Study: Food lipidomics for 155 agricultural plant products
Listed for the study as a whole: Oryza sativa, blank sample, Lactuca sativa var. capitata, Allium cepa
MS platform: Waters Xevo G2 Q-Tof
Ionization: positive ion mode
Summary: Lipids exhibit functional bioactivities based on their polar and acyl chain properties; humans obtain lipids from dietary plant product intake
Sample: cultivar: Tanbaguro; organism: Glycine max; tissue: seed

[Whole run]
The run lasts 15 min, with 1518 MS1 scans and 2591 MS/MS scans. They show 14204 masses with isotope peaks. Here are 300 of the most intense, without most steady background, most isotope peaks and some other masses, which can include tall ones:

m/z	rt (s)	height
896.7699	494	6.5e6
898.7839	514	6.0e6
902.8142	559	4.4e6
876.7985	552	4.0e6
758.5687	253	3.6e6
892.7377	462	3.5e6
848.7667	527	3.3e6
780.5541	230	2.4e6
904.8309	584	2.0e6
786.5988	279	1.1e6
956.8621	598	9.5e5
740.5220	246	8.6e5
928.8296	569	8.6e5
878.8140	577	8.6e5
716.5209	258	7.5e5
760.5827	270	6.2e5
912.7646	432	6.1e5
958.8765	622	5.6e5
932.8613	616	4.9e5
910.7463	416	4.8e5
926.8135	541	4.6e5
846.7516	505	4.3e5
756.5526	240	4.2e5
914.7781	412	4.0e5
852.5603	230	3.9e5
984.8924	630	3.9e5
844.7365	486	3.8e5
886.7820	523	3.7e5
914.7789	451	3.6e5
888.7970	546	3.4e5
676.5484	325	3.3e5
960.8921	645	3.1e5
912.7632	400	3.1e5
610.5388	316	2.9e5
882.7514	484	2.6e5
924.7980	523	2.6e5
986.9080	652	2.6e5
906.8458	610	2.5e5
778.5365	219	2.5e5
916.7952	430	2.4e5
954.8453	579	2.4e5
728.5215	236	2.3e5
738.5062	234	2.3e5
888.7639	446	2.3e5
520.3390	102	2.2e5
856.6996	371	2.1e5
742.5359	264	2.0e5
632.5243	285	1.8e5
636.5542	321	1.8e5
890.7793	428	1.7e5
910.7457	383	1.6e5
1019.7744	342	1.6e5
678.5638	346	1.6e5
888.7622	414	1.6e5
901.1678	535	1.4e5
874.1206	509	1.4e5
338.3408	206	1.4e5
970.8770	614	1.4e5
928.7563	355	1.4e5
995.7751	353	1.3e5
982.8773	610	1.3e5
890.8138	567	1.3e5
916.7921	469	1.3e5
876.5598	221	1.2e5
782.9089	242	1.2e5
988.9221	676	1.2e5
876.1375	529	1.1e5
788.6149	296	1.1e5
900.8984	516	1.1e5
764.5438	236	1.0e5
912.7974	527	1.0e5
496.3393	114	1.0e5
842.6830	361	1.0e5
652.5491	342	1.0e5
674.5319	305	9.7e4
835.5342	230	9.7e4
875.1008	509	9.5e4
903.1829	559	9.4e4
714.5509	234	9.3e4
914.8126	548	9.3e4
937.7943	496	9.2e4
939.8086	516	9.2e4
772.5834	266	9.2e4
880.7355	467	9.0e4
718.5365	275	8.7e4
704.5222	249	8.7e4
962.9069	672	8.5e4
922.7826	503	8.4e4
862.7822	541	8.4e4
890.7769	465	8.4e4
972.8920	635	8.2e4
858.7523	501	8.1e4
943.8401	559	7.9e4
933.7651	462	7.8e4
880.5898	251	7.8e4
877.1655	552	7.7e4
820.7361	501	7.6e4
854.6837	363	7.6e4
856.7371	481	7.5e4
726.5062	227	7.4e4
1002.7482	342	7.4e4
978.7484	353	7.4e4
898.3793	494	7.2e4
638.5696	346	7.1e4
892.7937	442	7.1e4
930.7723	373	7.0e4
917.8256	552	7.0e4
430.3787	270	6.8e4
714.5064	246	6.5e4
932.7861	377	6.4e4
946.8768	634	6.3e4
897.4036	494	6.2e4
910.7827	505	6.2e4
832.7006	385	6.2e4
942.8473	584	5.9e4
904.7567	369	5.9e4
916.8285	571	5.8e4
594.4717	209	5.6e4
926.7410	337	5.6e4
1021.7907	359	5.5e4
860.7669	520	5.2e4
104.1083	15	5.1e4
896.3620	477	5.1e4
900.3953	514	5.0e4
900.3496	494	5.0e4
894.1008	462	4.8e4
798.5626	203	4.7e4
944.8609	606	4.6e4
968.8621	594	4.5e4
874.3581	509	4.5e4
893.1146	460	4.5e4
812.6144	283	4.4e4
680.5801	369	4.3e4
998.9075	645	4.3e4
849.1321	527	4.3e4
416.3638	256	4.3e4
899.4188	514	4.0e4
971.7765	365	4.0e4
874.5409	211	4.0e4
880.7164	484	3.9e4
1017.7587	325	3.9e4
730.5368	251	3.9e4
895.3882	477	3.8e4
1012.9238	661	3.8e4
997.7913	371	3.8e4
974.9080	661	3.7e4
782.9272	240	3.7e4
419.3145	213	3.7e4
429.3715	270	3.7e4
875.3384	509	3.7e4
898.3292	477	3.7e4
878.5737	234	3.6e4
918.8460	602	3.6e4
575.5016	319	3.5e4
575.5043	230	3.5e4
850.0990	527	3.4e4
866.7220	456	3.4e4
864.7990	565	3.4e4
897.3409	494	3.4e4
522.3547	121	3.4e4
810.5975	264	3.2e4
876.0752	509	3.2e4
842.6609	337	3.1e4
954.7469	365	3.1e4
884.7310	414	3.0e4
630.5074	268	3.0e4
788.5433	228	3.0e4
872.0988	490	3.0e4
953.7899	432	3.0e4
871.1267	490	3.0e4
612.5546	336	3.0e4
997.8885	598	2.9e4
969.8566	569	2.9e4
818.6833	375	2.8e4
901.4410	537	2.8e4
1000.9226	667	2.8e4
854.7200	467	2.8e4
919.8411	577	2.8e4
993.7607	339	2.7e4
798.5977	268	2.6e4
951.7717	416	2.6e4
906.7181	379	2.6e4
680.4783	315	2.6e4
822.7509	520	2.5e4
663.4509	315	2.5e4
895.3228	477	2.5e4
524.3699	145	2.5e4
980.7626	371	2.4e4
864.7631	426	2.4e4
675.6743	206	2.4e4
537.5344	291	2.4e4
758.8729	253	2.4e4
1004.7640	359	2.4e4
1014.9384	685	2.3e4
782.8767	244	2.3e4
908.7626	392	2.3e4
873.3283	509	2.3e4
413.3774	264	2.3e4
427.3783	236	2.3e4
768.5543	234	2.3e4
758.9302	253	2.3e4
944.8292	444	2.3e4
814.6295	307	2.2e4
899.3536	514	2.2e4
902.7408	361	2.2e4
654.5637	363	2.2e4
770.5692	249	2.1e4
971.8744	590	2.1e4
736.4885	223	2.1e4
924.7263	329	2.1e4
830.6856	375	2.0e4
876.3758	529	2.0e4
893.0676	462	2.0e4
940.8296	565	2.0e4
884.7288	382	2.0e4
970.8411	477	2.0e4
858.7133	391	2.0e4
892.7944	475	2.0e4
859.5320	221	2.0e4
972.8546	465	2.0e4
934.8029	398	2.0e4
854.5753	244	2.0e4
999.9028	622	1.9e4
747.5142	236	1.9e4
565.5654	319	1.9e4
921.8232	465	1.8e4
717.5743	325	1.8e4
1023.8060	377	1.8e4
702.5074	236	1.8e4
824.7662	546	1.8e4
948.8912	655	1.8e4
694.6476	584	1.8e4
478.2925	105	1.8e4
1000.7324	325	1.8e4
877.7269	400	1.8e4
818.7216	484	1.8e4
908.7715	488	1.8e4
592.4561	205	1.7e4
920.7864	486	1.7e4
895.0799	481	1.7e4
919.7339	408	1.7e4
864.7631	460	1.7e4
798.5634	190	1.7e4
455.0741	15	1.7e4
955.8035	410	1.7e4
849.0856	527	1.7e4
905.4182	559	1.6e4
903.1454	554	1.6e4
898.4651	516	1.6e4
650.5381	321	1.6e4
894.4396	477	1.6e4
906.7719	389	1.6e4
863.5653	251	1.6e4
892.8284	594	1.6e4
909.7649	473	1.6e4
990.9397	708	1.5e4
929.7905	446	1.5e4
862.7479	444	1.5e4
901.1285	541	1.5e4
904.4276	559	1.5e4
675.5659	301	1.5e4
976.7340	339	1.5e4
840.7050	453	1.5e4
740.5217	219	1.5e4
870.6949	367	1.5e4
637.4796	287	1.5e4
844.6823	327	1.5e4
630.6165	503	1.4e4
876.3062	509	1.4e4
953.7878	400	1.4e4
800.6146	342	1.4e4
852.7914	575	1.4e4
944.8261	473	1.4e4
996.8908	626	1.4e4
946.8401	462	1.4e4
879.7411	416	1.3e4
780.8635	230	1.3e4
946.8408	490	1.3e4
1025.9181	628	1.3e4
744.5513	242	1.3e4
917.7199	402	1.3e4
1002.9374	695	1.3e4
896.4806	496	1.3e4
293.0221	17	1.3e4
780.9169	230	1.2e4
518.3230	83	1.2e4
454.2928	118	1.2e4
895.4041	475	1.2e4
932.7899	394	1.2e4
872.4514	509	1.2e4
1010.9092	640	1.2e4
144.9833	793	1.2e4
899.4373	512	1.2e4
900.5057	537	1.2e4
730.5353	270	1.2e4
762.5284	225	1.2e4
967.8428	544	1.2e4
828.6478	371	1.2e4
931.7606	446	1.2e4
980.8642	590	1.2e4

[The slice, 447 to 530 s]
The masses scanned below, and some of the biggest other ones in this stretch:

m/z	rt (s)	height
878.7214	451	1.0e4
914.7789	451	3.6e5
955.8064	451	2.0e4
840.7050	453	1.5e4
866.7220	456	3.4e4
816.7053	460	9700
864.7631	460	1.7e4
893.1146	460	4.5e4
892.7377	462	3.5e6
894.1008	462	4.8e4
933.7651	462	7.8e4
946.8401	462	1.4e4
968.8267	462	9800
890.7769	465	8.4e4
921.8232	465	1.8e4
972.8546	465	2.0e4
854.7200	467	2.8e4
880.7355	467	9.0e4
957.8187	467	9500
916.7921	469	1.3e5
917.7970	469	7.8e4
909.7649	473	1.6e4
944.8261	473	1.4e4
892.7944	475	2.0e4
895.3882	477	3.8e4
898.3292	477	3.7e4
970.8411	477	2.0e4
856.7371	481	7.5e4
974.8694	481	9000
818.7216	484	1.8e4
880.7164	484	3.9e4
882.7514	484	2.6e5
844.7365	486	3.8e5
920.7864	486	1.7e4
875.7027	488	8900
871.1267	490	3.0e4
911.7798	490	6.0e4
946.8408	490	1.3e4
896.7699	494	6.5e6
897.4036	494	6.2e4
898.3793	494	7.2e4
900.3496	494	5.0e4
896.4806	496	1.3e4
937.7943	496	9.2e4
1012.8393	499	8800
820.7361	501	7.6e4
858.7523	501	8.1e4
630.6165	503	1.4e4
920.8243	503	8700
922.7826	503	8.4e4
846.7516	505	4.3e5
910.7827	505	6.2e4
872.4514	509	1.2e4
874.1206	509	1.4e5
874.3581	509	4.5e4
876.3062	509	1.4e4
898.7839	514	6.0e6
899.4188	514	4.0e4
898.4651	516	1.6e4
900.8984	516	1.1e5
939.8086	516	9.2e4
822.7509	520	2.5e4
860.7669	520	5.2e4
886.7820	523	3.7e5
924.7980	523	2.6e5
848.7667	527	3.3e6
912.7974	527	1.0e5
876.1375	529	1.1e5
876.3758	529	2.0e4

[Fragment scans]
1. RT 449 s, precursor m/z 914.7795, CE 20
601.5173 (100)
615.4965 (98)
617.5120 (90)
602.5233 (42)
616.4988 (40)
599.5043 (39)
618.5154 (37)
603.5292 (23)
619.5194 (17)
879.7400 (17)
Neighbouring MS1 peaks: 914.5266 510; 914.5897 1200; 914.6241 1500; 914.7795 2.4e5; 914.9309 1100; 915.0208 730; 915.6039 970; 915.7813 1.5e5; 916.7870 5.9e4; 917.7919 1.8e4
Ion formula probably C57H104NO7+.
Annotated peaks:
  879.7400 C57H99O6+ loss of H2O + NH3
  617.5120 C39H69O5+
  615.4965 C39H67O5+
  601.5173 C39H69O4+
  599.5043 C39H67O4+

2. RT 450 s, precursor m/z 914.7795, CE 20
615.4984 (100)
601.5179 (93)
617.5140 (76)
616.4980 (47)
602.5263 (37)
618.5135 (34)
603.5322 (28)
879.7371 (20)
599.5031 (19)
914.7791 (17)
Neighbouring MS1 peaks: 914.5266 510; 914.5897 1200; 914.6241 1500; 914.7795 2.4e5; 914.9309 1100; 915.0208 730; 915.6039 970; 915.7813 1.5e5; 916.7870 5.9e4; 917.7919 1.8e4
Ion formula probably C57H104NO7+.
Annotated peaks:
  914.7791 C57H104NO7+ (precursor)
  617.5140 C39H69O5+
  615.4984 C39H67O5+
  603.5322 C39H71O4+
  602.5263 C39H70O4+•
  601.5179 C39H69O4+
  599.5031 C39H67O4+

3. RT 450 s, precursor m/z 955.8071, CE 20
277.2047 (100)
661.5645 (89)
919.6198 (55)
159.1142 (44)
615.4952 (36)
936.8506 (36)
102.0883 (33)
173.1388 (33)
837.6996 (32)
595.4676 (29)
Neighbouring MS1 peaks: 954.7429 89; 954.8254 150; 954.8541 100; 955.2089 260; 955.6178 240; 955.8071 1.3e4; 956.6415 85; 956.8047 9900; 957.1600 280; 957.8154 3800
The ion is C59H107N2O7+. Another ion of the same compound would help confirm this.
Annotated peaks:
  837.6996 C54H93O6+
  661.5645 C41H75NO5+•
  595.4676 C34H63N2O6+
  277.2047 C17H27NO2+•

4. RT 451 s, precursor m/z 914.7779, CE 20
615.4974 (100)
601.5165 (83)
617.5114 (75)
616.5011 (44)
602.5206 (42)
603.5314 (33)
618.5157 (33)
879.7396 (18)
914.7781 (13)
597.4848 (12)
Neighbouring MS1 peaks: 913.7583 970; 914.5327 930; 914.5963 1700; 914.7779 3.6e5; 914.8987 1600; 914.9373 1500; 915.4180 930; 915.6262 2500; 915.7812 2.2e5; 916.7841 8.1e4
Ion formula probably C57H104NO7+.
Annotated peaks:
  914.7781 C57H104NO7+ (precursor)
  879.7396 C57H99O6+ loss of H2O + NH3
  617.5114 C39H69O5+
  615.4974 C39H67O5+
  603.5314 C39H71O4+
  601.5165 C39H69O4+
  597.4848 C39H65O4+

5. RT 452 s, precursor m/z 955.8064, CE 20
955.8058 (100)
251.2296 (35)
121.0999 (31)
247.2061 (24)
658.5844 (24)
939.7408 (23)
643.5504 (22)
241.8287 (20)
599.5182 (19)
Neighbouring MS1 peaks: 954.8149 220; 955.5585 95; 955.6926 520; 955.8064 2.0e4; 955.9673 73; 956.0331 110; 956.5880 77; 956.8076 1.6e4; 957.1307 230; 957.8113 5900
The ion is C59H107N2O7+. Another ion of the same compound would help confirm this.

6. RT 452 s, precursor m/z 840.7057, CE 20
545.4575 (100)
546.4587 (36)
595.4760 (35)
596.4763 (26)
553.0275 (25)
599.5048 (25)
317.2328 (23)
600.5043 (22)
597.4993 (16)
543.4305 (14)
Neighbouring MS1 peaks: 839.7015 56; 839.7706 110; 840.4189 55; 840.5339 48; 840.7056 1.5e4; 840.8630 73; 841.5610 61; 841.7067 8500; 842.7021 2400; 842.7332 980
[M+NH4]+ of TG 50:6, C53H90O6 (rule-based lipid annotation).
Annotated peaks:
  599.5048 C39H67O4+
  596.4763 C39H64O4+•
  595.4760 C39H63O4+
  545.4575 C35H61O4+
  543.4305 C34H57NO4+•
  317.2328 C17H33O5+

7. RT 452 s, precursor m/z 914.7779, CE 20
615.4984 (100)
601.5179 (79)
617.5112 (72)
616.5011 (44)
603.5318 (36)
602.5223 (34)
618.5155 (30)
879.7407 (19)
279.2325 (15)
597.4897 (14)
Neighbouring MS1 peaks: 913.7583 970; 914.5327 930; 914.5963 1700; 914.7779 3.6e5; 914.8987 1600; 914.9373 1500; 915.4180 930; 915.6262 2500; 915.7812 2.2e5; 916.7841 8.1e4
Ion formula probably C57H104NO7+.
Annotated peaks:
  879.7407 C57H99O6+ loss of H2O + NH3
  617.5112 C39H69O5+
  615.4984 C39H67O5+
  603.5318 C39H71O4+
  601.5179 C39H69O4+
  597.4897 C39H65O4+
  279.2325 C18H31O2+

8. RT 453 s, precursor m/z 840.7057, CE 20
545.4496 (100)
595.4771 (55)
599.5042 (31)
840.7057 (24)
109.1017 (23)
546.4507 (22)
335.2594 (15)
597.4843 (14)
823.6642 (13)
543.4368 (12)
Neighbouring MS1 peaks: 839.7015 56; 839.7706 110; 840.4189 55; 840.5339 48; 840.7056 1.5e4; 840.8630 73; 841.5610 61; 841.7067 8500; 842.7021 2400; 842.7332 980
The ion is C53H94NO6+.

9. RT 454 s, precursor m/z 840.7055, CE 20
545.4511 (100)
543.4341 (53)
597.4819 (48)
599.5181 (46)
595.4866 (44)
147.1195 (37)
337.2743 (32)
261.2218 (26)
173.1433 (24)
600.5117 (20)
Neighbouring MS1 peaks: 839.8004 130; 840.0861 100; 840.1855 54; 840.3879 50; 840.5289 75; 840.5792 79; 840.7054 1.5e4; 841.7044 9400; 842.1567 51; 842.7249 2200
The ion is C53H94NO6+. A better scan would help confirm this.

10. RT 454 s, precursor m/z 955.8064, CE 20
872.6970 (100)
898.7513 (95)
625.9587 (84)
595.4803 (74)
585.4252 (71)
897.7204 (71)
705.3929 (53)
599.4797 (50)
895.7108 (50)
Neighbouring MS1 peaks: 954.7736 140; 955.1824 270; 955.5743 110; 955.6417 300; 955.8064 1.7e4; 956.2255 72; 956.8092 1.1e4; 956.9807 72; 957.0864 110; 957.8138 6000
Ion formula probably C59H107N2O7+. Another ion of the same compound would help confirm this.

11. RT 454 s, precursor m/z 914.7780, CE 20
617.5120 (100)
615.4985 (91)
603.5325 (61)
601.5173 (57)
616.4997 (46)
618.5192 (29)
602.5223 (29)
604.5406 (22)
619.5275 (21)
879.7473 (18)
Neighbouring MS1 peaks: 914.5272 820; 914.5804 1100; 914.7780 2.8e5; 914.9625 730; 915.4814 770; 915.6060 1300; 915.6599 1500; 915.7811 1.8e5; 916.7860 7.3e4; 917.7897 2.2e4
Ion formula probably C57H104NO7+.
Annotated peaks:
  879.7473 C57H99O6+ loss of H2O + NH3
  619.5275 C39H71O5+
  618.5192 C39H70O5+•
  617.5120 C39H69O5+
  615.4985 C39H67O5+
  604.5406 C39H72O4+•
  603.5325 C39H71O4+
  601.5173 C39H69O4+

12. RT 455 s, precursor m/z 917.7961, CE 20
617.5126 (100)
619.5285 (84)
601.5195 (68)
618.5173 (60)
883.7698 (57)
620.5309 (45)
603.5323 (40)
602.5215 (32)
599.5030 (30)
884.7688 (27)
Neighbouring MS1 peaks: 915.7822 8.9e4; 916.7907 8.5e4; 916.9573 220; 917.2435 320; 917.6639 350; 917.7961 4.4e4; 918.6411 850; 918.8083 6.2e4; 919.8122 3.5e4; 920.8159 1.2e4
The ion is C57H106NO7+. Likely class: Glycerolipids. The selected precursor is its M+1 isotope peak.

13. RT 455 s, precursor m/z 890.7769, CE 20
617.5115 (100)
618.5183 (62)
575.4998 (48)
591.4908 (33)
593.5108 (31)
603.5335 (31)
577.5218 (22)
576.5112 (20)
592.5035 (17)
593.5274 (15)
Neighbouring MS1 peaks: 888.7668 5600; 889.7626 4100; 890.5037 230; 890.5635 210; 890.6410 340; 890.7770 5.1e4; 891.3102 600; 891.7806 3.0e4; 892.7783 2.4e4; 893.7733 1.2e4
Ion formula probably C55H104NO7+.
Annotated peaks:
  618.5183 C39H70O5+•
  617.5115 C39H69O5+
  603.5335 C39H71O4+
  593.5108 C37H69O5+
  592.5035 C37H68O5+•
  577.5218 C37H69O4+
  576.5112 C37H68O4+•
  575.4998 C37H67O4+

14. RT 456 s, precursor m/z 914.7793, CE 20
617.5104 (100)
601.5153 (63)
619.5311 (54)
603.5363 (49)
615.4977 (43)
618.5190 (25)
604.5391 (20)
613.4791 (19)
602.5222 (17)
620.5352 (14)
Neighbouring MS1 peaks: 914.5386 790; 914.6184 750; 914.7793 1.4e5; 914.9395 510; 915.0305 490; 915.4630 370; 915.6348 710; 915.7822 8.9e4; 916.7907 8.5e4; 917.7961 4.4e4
Ion formula probably C57H104NO7+.
Annotated peaks:
  619.5311 C39H71O5+
  618.5190 C39H70O5+•
  617.5104 C39H69O5+
  615.4977 C39H67O5+
  613.4791 C39H65O5+
  603.5363 C39H71O4+
  601.5153 C39H69O4+

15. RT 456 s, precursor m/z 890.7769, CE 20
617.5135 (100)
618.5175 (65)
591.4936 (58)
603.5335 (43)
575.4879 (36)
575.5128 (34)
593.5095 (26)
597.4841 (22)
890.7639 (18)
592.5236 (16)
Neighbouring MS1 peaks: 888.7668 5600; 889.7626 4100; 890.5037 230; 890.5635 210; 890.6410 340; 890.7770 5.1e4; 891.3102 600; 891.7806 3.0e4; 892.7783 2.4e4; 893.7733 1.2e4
The ion is C55H104NO7+. Likely class: Glycerolipids.
Annotated peaks:
  617.5135 C39H69O5+
  603.5335 C39H71O4+
  575.4879 C33H67O7+

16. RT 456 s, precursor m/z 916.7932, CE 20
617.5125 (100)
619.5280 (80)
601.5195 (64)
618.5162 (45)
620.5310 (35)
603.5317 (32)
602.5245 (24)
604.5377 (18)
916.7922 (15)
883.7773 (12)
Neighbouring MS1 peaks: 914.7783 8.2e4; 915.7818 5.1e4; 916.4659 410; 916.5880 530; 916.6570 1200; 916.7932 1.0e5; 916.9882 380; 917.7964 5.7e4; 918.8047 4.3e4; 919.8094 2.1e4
Ion formula probably C57H106NO7+.
Annotated peaks:
  916.7922 C57H106NO7+ (precursor)
  619.5280 C39H71O5+
  617.5125 C39H69O5+
  603.5317 C39H71O4+
  601.5195 C39H69O4+

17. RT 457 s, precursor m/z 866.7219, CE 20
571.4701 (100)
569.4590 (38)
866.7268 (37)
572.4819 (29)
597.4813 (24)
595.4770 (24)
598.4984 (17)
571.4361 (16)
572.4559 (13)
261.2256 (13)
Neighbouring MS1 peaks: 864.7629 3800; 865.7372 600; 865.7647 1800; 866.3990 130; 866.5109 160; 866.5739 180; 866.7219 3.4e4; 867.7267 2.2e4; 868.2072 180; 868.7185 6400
The ion is C55H96NO6+. Likely class: Glycerolipids.
Annotated peaks:
  866.7268 C55H96NO6+ (precursor)
  598.4984 C39H66O4+•
  595.4770 C35H65NO6+•
  572.4819 C37H64O4+•
  571.4701 C37H63O4+
  571.4361 C36H59O5+
  569.4590 C37H61O4+

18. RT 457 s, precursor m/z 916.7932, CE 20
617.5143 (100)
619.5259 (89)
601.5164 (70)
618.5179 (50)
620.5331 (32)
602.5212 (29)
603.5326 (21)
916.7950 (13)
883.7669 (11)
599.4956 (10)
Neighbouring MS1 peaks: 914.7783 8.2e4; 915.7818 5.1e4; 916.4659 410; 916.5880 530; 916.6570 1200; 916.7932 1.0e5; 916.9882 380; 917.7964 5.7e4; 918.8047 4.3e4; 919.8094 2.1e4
Ion formula probably C57H106NO7+.
Annotated peaks:
  916.7950 C57H106NO7+ (precursor)
  883.7669 C56H101NO6+•
  619.5259 C39H71O5+
  618.5179 C39H70O5+•
  617.5143 C39H69O5+
  603.5326 C39H71O4+
  601.5164 C39H69O4+

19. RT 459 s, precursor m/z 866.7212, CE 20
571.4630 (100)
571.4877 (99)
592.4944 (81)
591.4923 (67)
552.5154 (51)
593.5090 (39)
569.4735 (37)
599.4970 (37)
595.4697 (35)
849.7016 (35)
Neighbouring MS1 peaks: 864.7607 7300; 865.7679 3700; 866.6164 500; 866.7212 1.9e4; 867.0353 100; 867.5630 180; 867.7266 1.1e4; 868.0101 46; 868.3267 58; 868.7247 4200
Ion formula probably C55H96NO6+. A better scan would help confirm this.

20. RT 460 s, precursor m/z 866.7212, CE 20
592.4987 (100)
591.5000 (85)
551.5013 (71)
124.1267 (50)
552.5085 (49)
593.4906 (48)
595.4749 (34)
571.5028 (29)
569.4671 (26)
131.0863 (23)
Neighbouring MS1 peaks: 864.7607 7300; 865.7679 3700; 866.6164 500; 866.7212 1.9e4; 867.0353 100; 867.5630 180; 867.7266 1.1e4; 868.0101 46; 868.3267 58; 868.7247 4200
Ion formula probably C55H96NO6+. Likely class: Glycerolipids.
Annotated peaks:
  595.4749 C39H63O4+
  593.4906 C40H65O3+
  591.5000 C37H67O5+
  551.5013 C35H67O4+
  131.0863 C10H11+

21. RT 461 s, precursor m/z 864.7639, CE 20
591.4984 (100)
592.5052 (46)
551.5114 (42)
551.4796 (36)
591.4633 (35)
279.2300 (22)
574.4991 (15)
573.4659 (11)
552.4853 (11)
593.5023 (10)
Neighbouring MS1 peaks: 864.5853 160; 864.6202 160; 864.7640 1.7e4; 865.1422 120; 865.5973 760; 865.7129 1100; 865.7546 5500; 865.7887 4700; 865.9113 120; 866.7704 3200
Ion formula probably C53H102NO7+.

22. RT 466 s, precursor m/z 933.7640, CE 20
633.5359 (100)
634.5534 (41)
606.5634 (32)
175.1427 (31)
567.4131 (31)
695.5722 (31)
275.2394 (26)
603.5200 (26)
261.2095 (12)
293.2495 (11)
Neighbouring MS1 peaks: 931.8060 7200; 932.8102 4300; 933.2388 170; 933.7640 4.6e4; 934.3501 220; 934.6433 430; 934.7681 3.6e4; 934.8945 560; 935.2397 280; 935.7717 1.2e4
The ion is C59H101N2O6+. Another ion of the same compound would help confirm this.
Annotated peaks:
  695.5722 C44H75N2O4+
  633.5359 C42H69N2O2+
  606.5634 C42H72NO+
  603.5200 C38H69NO4+•
  567.4131 C35H55N2O4+
  261.2095 C17H27NO+•

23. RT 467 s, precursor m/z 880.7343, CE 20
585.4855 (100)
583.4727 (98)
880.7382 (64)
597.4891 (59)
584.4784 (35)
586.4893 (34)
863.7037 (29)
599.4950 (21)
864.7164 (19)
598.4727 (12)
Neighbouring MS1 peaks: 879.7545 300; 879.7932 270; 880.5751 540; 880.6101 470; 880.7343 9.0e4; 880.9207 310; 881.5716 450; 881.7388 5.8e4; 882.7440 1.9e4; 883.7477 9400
The ion is C56H98NO6+. Likely class: Glycerolipids.
Annotated peaks:
  880.7382 C56H98NO6+ (precursor)
  864.7164 C56H96O6+•
  597.4891 C39H65O4+
  585.4855 C38H65O4+
  583.4727 C38H63O4+

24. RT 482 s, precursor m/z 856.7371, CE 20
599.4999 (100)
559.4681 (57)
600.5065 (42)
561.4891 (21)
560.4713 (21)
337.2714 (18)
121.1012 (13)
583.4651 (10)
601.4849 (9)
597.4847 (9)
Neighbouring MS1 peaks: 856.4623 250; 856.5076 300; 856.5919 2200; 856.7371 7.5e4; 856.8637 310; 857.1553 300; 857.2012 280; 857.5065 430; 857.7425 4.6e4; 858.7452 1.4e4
Lipid: TG 51:5 (C54H94O6, [M+NH4]+).
Annotated peaks:
  601.4849 C38H65O5+
  599.4999 C39H67O4+
  597.4847 C39H65O4+
  561.4891 C36H65O4+
  121.1012 C9H13+

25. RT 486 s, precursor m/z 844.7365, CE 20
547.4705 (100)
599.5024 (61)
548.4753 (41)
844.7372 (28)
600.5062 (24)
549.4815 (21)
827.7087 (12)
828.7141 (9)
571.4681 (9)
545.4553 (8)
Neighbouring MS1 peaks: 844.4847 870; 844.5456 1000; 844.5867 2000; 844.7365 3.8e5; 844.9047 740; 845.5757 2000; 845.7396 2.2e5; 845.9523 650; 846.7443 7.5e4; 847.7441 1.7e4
[M+NH4]+ of TG 50:4, C53H94O6 (rule-based lipid annotation). Sum composition; the individual chains are not resolved.
Annotated peaks:
  844.7372 C53H98NO6+ (precursor)
  827.7087 C53H95O6+ loss of NH3
  599.5024 C39H67O4+
  547.4705 C35H63O4+
  545.4553 C35H61O4+

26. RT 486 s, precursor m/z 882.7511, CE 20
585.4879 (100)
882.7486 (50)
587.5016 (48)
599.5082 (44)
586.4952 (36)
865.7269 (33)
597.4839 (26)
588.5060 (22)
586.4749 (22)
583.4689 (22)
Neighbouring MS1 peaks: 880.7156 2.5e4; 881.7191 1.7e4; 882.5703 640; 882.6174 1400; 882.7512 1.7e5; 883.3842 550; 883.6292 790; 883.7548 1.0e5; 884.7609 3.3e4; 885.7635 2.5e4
The ion is C56H100NO6+. Likely class: Glycerolipids.
Annotated peaks:
  882.7486 C56H100NO6+ (precursor)
  865.7269 C56H97O6+ loss of NH3
  587.5016 C38H67O4+
  586.4952 C38H66O4+•
  585.4879 C38H65O4+
  583.4689 C38H63O4+

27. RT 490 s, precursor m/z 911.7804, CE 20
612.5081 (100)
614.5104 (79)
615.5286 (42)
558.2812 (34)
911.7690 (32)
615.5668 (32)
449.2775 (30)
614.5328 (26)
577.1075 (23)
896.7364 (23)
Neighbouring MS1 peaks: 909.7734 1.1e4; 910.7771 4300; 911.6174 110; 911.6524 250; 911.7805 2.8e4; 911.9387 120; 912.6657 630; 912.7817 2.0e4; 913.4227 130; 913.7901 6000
The ion is C57H103N2O6+. Another ion of the same compound would help confirm this.
Annotated peaks:
  615.5668 C36H75N2O5+
  615.5286 C35H71N2O6+
  614.5328 C36H72NO6+
  614.5104 C39H68NO4+

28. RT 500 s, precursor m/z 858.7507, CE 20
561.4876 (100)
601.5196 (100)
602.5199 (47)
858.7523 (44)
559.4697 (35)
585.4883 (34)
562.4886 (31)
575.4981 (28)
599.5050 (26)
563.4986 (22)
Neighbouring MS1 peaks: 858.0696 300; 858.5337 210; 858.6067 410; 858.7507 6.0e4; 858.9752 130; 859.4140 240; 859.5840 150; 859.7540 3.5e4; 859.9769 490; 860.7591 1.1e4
Lipid: TG 51:4 (C54H96O6, [M+NH4]+).
Annotated peaks:
  858.7523 C54H100NO6+ (precursor)
  601.5196 C39H69O4+
  599.5050 C39H67O4+
  585.4883 C38H65O4+
  561.4876 C36H65O4+
  559.4697 C36H63O4+

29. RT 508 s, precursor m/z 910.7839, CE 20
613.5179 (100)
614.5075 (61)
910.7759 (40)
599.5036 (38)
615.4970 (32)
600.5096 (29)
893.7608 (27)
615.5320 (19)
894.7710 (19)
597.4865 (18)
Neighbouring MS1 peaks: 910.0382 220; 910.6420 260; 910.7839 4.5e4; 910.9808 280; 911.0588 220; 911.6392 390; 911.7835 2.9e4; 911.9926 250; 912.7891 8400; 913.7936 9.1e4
[M+NH4]+ of TG 55:6, C58H100O6 (rule-based lipid annotation).
Annotated peaks:
  910.7759 C58H104NO6+ (precursor)
  894.7710 C58H102O6+•
  893.7608 C58H101O6+ loss of NH3
  615.5320 C40H71O4+
  615.4970 C39H67O5+
  613.5179 C40H69O4+
  600.5096 C39H68O4+•
  599.5036 C39H67O4+
  597.4865 C39H65O4+

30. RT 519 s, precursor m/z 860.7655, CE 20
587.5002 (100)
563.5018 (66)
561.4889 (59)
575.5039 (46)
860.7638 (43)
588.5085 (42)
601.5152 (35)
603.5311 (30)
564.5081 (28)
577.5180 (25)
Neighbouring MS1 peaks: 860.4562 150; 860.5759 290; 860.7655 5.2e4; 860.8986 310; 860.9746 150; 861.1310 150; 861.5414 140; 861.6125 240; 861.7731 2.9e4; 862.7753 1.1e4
triacylglycerol; TG 51:3; C54H98O6; [M+NH4]+.
Annotated peaks:
  860.7638 C54H102NO6+ (precursor)
  603.5311 C39H71O4+
  601.5152 C39H69O4+
  588.5085 C38H68O4+•
  587.5002 C38H67O4+
  577.5180 C37H69O4+
  575.5039 C37H67O4+
  563.5018 C36H67O4+
  561.4889 C36H65O4+

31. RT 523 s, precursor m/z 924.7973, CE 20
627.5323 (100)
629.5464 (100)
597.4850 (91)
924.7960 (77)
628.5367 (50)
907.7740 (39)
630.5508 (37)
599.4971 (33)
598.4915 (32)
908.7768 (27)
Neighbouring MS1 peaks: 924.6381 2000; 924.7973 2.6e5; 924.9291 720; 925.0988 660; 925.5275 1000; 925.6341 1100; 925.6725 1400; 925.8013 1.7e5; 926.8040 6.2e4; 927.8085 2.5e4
Lipid: TG 56:6 (C59H102O6, [M+NH4]+).
Annotated peaks:
  924.7960 C59H106NO6+ (precursor)
  907.7740 C59H103O6+ loss of NH3
  629.5464 C41H73O4+
  627.5323 C41H71O4+
  597.4850 C39H65O4+

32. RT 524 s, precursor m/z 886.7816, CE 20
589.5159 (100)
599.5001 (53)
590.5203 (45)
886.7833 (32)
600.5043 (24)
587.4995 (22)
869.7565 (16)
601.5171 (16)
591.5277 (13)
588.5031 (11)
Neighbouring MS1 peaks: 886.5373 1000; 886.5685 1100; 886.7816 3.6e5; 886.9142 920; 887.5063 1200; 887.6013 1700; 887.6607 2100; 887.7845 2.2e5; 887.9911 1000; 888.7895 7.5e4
triacylglycerol; TG 53:4; C56H100O6; [M+NH4]+.
Annotated peaks:
  886.7833 C56H104NO6+ (precursor)
  869.7565 C56H101O6+ loss of NH3
  601.5171 C39H69O4+
  599.5001 C39H67O4+
  589.5159 C38H69O4+

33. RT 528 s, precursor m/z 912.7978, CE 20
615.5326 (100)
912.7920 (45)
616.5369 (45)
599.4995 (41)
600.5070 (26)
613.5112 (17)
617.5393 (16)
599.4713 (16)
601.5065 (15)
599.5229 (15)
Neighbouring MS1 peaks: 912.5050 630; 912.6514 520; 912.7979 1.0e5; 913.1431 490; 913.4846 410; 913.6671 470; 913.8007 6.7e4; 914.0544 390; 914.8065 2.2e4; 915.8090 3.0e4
Lipid: TG 55:5 (C58H102O6, [M+NH4]+).
Annotated peaks:
  912.7920 C58H106NO6+ (precursor)
  615.5326 C40H71O4+
  601.5065 C38H67NO4+•
  599.5229 C36H71O6+

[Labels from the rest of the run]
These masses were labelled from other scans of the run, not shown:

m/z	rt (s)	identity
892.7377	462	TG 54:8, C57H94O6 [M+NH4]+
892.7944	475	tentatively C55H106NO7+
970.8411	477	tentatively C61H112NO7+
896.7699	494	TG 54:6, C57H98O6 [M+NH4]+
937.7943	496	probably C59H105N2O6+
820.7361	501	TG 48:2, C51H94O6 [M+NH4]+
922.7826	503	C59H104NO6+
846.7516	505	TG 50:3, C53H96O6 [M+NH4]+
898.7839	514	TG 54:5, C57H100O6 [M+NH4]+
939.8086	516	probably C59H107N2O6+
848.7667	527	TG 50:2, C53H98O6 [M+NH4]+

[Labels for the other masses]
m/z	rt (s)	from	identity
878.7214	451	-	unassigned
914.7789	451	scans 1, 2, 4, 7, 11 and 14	tentatively C57H104NO7+
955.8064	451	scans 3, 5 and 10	probably C59H107N2O7+
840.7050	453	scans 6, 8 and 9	TG 50:6, C53H90O6 [M+NH4]+
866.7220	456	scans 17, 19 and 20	C55H96NO6+
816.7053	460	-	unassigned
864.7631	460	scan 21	tentatively C53H102NO7+
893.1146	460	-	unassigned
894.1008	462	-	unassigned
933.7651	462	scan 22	probably C59H101N2O6+
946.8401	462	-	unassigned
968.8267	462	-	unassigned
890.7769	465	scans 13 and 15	tentatively C55H104NO7+
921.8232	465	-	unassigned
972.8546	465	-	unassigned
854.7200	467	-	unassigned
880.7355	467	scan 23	C56H98NO6+
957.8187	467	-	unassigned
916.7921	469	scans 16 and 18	tentatively C57H106NO7+
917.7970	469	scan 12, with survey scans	probably an isotope peak of 916.7921
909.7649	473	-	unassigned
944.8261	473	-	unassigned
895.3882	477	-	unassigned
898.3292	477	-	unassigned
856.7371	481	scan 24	TG 51:5, C54H94O6 [M+NH4]+
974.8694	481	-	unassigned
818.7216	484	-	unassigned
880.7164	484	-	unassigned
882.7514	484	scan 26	C56H100NO6+
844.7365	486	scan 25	TG 50:4, C53H94O6 [M+NH4]+
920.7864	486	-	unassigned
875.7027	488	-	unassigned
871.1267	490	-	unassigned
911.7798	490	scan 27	probably C57H103N2O6+
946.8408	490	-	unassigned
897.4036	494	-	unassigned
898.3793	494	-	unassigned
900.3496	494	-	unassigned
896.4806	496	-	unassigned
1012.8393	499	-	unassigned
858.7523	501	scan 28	TG 51:4, C54H96O6 [M+NH4]+
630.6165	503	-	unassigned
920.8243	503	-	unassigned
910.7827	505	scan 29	TG 55:6, C58H100O6 [M+NH4]+
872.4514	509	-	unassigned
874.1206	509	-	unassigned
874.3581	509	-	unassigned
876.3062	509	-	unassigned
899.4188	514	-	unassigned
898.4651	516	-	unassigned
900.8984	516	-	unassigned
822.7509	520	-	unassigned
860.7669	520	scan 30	TG 51:3, C54H98O6 [M+NH4]+
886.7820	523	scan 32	TG 53:4, C56H100O6 [M+NH4]+
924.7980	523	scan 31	TG 56:6, C59H102O6 [M+NH4]+
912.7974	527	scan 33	TG 55:5, C58H102O6 [M+NH4]+
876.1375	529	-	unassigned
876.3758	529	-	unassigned